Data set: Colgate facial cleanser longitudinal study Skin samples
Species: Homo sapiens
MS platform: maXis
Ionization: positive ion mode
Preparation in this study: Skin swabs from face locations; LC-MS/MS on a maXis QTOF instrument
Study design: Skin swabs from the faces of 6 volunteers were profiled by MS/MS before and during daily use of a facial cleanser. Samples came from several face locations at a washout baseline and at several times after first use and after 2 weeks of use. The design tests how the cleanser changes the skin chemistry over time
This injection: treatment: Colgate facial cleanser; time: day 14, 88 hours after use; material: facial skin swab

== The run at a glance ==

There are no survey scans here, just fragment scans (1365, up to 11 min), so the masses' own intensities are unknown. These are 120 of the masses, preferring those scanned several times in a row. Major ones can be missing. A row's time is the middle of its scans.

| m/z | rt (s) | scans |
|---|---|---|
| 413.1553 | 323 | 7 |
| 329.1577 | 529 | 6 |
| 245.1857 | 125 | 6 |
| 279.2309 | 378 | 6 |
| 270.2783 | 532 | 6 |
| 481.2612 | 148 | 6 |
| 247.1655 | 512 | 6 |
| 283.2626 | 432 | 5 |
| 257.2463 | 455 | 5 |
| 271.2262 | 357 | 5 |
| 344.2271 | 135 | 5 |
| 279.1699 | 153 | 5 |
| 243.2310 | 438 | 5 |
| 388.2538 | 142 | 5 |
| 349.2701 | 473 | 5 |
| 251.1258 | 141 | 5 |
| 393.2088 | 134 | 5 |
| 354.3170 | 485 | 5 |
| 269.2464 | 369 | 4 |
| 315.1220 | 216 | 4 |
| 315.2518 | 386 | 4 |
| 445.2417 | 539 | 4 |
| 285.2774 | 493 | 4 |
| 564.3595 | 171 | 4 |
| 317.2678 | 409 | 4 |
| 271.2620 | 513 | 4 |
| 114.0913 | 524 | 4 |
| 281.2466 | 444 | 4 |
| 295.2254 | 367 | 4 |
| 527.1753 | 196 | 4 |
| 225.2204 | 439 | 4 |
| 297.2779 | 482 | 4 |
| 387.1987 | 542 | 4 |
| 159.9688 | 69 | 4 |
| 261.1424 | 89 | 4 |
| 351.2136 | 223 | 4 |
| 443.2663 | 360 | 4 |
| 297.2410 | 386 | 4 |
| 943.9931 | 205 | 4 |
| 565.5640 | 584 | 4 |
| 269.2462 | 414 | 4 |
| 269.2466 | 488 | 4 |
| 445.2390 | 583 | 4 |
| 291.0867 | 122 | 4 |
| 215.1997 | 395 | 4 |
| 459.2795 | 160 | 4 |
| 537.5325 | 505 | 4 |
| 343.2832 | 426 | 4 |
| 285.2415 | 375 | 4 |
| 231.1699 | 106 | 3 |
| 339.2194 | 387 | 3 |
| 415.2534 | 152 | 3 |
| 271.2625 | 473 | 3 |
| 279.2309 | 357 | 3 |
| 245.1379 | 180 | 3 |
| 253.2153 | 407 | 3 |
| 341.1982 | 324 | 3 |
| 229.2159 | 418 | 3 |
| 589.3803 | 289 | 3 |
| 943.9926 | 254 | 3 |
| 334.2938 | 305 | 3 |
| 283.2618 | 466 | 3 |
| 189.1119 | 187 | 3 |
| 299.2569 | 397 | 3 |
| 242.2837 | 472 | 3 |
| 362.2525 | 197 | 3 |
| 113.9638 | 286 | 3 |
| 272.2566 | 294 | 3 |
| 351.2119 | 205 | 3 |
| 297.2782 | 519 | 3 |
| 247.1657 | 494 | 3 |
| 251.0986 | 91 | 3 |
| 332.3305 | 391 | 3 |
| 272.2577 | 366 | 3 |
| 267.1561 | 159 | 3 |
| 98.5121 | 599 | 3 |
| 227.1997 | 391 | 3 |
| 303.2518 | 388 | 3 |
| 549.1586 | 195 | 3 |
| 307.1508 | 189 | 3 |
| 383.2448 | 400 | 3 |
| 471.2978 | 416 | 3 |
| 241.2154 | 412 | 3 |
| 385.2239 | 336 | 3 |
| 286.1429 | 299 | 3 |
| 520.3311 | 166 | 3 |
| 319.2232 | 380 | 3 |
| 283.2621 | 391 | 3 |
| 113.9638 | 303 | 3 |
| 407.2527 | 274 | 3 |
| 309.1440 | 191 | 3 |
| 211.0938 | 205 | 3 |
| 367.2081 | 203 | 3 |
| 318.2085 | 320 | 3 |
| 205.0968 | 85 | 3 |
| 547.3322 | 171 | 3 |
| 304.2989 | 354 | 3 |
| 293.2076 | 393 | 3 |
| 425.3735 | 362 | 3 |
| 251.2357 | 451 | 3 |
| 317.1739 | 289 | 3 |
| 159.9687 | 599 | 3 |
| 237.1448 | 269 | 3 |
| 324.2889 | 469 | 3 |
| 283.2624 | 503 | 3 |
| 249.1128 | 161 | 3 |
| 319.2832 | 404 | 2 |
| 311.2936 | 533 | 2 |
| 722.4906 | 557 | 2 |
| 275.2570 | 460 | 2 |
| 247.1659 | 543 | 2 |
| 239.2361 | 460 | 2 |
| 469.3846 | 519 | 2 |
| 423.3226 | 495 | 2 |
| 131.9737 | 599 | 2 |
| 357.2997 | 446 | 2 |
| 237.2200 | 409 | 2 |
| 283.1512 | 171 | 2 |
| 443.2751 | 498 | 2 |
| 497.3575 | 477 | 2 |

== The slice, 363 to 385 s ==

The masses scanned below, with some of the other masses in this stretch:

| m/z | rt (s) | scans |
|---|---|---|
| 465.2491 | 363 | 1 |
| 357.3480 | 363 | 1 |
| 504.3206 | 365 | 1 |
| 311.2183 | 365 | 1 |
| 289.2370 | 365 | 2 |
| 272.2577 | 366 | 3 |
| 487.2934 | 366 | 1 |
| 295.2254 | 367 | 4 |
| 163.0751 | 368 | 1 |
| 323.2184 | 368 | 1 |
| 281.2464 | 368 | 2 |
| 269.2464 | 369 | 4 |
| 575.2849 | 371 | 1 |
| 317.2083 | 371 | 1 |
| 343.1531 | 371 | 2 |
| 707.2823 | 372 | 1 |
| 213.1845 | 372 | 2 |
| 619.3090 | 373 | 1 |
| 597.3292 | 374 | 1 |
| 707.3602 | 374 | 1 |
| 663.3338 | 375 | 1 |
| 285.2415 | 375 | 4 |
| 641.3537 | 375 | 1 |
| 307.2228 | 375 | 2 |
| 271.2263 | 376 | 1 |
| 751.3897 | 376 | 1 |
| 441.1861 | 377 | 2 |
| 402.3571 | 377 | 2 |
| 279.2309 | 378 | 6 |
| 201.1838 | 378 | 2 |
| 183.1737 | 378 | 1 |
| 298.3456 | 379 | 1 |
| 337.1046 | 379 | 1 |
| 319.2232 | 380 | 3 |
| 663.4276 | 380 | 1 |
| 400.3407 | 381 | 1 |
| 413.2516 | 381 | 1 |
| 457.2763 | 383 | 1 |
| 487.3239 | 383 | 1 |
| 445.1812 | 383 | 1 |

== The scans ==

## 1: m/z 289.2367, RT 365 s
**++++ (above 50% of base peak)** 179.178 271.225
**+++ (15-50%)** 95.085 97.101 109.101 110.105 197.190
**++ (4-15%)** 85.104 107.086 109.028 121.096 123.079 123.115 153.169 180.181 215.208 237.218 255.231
Probably MG 13:0, C16H32O4, as [M+H]+.
Annotated peaks: 95.085 C7H11+; 97.101 C7H13+; 107.086 C8H11+; 109.101 C8H13+; 123.079 C8H11O+; 179.178 C13H23+; 197.190 C13H25O+ (loss of C3H8O3); 271.225 C16H31O3+ (loss of H2O)

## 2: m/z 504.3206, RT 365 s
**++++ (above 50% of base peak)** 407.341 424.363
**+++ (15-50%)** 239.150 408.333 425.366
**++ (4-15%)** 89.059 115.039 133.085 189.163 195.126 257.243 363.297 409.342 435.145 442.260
Ion formula probably C22H50NO9S+.

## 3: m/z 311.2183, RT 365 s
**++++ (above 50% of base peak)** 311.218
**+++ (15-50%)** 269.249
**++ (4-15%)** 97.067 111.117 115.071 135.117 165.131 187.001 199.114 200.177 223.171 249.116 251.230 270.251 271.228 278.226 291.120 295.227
Appears at about the same time as scan 1, and together they fit one molecule, C16H32O4, as [M+H]+ there and [M+Na]+ here. Without that clue: Small ions: 111.117 C8H15+.

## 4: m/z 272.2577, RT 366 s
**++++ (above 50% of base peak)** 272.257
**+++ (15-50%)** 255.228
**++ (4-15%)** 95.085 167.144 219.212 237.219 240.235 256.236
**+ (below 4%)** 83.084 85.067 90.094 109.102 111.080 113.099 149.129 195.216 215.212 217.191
The ion is C16H34NO2+.

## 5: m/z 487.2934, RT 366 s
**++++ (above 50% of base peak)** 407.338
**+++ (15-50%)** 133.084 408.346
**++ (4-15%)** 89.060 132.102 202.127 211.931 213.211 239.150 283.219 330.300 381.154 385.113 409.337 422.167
Ion formula probably C30H44ClO3+. A better scan would help confirm this. Some main peaks are unassigned, so the spectrum may be mixed.

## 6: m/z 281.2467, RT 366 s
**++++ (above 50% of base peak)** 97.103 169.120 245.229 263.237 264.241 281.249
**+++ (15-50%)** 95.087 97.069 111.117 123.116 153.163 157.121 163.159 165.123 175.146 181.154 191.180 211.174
The ion is C18H33O2+.

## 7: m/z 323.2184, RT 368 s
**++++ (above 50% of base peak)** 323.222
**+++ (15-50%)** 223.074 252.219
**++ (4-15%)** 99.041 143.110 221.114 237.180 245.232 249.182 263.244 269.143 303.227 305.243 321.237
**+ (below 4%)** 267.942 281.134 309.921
Ion formula probably C19H31O4+. A better scan would help confirm this.

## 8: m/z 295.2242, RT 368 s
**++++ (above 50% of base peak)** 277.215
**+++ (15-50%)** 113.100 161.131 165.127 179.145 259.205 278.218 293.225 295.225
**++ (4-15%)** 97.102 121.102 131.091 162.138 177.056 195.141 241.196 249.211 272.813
Ion formula probably C18H31O3+.
Annotated peaks: 97.102 C7H13+; 121.102 C9H13+; 161.131 C12H17+; 165.127 C11H17O+; 241.196 C18H25+ (loss of 3 H2O); 259.205 C18H27O+ (loss of 2 H2O); 277.215 C18H29O2+ (loss of H2O); 295.225 precursor

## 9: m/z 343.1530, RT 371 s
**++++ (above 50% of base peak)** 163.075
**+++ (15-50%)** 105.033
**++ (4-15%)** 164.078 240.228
[M+H]+ of C20H22O5; probably Di(propylene glycol) dibenzoate, CC(COCC(C)OC(=O)c1ccccc1)OC(=O)c1ccccc1 or a near isomer. A better scan would help confirm this.
Annotated peaks: 105.033 C7H5O+; 163.075 C10H11O2+
Possible structures for C20H22O5 [M+H]+ (probability): Di(propylene glycol) dibenzoate, CC(COCC(C)OC(=O)c1ccccc1)OC(=O)c1ccccc1: 0.42; 3-(3-benzoyloxypropoxy)propyl benzoate, O=C(OCCCOCCCOC(=O)c1ccccc1)c1ccccc1: 0.05; 2-(2-benzoyloxypropoxy)propyl benzoate, CC(COC(=O)c1ccccc1)OCC(C)OC(=O)c1ccccc1: 0.04; none of these: 0.49

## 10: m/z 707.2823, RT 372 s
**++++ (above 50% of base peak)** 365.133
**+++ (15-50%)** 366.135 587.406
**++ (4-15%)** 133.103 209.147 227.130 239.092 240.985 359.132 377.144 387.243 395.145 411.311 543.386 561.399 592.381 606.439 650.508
Appears at about the same time as scan 9, and together they fit one molecule, C20H22O5, as [M+H]+ there and [2M+Na]+ here. So this ion is probably C40H44NaO10+.
Annotated peaks: 239.092 C12H15O5+

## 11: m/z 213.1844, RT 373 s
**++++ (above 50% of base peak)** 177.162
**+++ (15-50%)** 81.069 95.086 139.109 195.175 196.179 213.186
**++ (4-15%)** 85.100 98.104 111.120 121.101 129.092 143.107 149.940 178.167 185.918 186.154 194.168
[M+H]+ of C13H24O2; probably delta-Tridecalactone, CCCCCCCCC1CCCC(=O)O1 or a near isomer. A better scan would help confirm this.
Annotated peaks: 81.069 C6H9+; 95.086 C7H11+; 129.092 C7H13O2+ (loss of C6H12); 143.107 C8H15O2+ (loss of C5H10); 177.162 C13H21+ (loss of 2 H2O); 195.175 C13H23O+ (loss of H2O); 213.186 precursor
Possible structures for C13H24O2 [M+H]+ (probability): delta-Tridecalactone, CCCCCCCCC1CCCC(=O)O1: 0.40; 6-heptyl-5-methyloxan-2-one, CCCCCCCC1OC(=O)CCC1C: 0.04; 8-hexyloxocan-2-one, CCCCCCC1CCCCCC(=O)O1: 0.03; none of these: 0.53

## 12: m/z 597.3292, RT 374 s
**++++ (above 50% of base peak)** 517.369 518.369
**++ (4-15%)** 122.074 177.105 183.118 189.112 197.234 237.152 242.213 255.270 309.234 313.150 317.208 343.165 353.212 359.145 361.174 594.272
Ion formula probably C26H54NaO11S+. A better scan would help confirm this.
Annotated peaks: 183.118 C9H20NaS+; 189.112 C9H17O4+; 237.152 C11H25O3S+; 255.270 C17H35O+; 313.150 C12H25O9+; 517.369 C26H54NaO8+ (loss of SO3)
Possible structures for C26H54O11S [M+Na]+ (probability): CCCCCCCCCCCCOCCOCCOCCOCCOCCOCCOCCOS(=O)(=O)O: 0.44; none of these: 0.56

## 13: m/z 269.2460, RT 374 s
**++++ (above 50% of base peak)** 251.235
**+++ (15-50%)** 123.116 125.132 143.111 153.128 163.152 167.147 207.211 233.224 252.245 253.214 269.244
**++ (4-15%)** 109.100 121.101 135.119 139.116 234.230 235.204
Ion formula probably C17H33O2+.
Annotated peaks: 109.100 C8H13+; 121.101 C9H13+; 123.116 C9H15+; 125.132 C9H17+; 153.128 C10H17O+; 207.211 C15H27+ (loss of C2H6O2); 235.204 C16H27O+; 251.235 C17H31O+ (loss of H2O); 269.244 precursor

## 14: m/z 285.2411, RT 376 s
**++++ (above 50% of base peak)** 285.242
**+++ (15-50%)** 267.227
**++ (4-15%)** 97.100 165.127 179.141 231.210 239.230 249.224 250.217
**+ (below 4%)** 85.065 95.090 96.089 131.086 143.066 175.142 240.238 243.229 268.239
Ion formula probably C17H33O3+.

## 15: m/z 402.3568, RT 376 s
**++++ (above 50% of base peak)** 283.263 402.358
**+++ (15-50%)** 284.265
Tentatively 2-hexadecanoyloxyethyl-bis(2-hydroxyethyl)-methylazanium, CCCCCCCCCCCCCCCC(=O)OCC[N+](C)(CCO)CCO or a related isomer (C23H48NO4, [M]+). A better scan would help confirm this.
Annotated peaks: 283.263 C18H35O2+; 402.358 precursor

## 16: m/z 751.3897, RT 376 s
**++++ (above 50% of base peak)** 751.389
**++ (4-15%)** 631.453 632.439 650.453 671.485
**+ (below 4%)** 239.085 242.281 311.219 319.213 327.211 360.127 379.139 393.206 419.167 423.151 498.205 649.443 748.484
No annotation.

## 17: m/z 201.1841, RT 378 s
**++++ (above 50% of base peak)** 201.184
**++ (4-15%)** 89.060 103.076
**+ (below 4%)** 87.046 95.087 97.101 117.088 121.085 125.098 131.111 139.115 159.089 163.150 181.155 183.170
Tentatively Dodecanoic acid, CCCCCCCCCCCC(=O)O or a related isomer (C12H24O2, [M+H]+). A better scan would help confirm this.
Annotated peaks: 95.087 C7H11+; 97.101 C7H13+; 103.076 C5H11O2+ (loss of C7H14); 201.184 precursor

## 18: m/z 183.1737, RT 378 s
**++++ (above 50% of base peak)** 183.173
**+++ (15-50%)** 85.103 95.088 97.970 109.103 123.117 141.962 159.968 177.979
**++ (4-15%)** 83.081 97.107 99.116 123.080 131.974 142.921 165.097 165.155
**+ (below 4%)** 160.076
C12H23O+; most likely C12H22O as [M+H]+. No structure assigned. Some main peaks are unassigned, so the spectrum may be mixed.

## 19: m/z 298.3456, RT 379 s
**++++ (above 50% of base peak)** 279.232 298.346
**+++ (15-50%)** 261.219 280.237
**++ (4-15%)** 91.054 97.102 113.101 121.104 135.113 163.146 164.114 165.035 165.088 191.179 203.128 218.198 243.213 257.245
Ion formula probably C20H44N+.

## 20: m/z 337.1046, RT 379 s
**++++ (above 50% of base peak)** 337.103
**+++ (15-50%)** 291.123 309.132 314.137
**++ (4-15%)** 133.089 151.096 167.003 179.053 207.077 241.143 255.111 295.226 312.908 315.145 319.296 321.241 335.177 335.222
Ion formula probably C18H18NaO5+. Another ion of the same compound would help confirm this.

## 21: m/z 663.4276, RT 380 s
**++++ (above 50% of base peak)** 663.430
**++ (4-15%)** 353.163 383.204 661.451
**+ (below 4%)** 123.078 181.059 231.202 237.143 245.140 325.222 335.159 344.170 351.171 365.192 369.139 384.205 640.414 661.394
Ion formula probably C32H64NaO12+. Another ion of the same compound would help confirm this.

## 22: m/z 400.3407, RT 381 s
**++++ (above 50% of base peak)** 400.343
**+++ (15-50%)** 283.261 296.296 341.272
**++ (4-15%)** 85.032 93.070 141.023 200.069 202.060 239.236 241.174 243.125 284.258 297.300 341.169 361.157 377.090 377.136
The ion is C23H46NO4+.

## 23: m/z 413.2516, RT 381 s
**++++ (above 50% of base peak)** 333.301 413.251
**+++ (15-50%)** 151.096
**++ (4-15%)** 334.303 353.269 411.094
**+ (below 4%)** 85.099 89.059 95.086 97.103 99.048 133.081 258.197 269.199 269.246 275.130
Small ions: 95.086 C7H11+, 89.059 C4H9O2+.

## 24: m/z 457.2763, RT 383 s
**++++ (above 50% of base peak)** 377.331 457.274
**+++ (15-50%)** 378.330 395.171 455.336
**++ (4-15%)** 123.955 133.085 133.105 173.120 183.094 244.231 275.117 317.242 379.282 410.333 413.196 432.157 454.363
Ion formula probably C22H42NaO8+. A better scan would help confirm this. Some main peaks are unassigned, so the spectrum may be mixed.

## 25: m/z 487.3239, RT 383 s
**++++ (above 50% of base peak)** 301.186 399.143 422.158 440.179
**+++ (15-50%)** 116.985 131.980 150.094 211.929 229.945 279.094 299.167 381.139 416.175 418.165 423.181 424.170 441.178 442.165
Not annotated.

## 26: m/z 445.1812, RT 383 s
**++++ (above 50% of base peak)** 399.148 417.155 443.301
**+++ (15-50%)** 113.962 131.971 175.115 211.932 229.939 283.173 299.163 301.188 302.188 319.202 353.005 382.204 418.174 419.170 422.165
Ion formula probably C22H30NaO8+. Some main peaks are unassigned, so the spectrum may be mixed.

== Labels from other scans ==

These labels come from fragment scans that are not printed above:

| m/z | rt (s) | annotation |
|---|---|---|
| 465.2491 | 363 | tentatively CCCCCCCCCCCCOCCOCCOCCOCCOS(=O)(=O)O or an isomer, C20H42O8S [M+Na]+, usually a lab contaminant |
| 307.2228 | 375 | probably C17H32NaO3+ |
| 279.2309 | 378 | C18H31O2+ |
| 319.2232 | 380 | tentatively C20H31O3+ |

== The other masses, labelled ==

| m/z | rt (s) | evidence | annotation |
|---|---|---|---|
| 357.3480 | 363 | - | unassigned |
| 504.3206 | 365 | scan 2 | tentatively C22H50NO9S+ |
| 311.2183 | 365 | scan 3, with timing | probably [M+Na]+ of the molecule that gives 289.2370 (likely MG 13:0) |
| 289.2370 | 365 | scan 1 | likely MG 13:0, C16H32O4 [M+H]+ |
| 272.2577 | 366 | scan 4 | probably C16H34NO2+ |
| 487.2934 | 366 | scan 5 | tentatively C30H44ClO3+ (the spectrum may be mixed) |
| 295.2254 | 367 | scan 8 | tentatively C18H31O3+ |
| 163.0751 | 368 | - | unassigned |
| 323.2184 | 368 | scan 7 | tentatively C19H31O4+ |
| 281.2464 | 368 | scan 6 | probably C18H33O2+ |
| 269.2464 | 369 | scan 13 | tentatively C17H33O2+ |
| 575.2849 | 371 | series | likely a PEG-type polymer or detergent, in a series with steps of C2H4O |
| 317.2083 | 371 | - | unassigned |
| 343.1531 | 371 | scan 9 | likely Di(propylene glycol) dibenzoate or an isomer, C20H22O5 [M+H]+, usually a lab contaminant |
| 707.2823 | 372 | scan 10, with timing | probably [2M+Na]+ of the molecule that gives 343.1531 (likely Di(propylene glycol) dibenzoate or an isomer), usually a lab contaminant |
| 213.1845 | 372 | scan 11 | likely delta-Tridecalactone or an isomer, C13H24O2 [M+H]+ |
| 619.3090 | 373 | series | likely a PEG-type polymer or detergent, in a series with steps of C2H4O |
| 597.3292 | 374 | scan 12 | tentatively C26H54NaO11S+ |
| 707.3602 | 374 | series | likely a PEG-type polymer or detergent, in a series with steps of C2H4O |
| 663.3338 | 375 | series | likely a PEG-type polymer or detergent, in a series with steps of C2H4O |
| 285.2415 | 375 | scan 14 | tentatively C17H33O3+ |
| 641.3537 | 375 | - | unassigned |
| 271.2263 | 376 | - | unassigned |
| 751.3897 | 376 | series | likely a PEG-type polymer or detergent, in a series with steps of C2H4O |
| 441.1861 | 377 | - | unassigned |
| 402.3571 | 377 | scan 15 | tentatively 2-hexadecanoyloxyethyl-bis(2-hydroxyethyl)-methylazanium or an isomer, C23H48NO4 [M]+, usually a lab contaminant |
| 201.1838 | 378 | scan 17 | tentatively Dodecanoic acid or an isomer, C12H24O2 [M+H]+ |
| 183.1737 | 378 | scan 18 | probably C12H22O [M+H]+ (the spectrum may be mixed) |
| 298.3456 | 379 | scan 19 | tentatively C20H44N+ |
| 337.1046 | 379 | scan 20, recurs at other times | tentatively C18H18NaO5+ (perhaps background, or a peak's tail) |
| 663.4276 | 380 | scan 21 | tentatively C32H64NaO12+ |
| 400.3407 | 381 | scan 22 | probably C23H46NO4+ |
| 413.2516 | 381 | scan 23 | unassigned |
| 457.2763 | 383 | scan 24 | tentatively C22H42NaO8+ (the spectrum may be mixed) |
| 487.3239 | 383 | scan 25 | unassigned |
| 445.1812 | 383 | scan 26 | tentatively C22H30NaO8+ (the spectrum may be mixed) |

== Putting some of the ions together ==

- At 365 s, 2 masses probably come from one molecule, likely MG 13:0 (C16H32O4): 289.2370 [M+H]+ and 311.2183 [M+Na]+.
- At 371 s, 2 masses probably come from one molecule, likely Di(propylene glycol) dibenzoate or an isomer (C20H22O5), usually a lab contaminant: 343.1531 [M+H]+ and 707.2823 [2M+Na]+.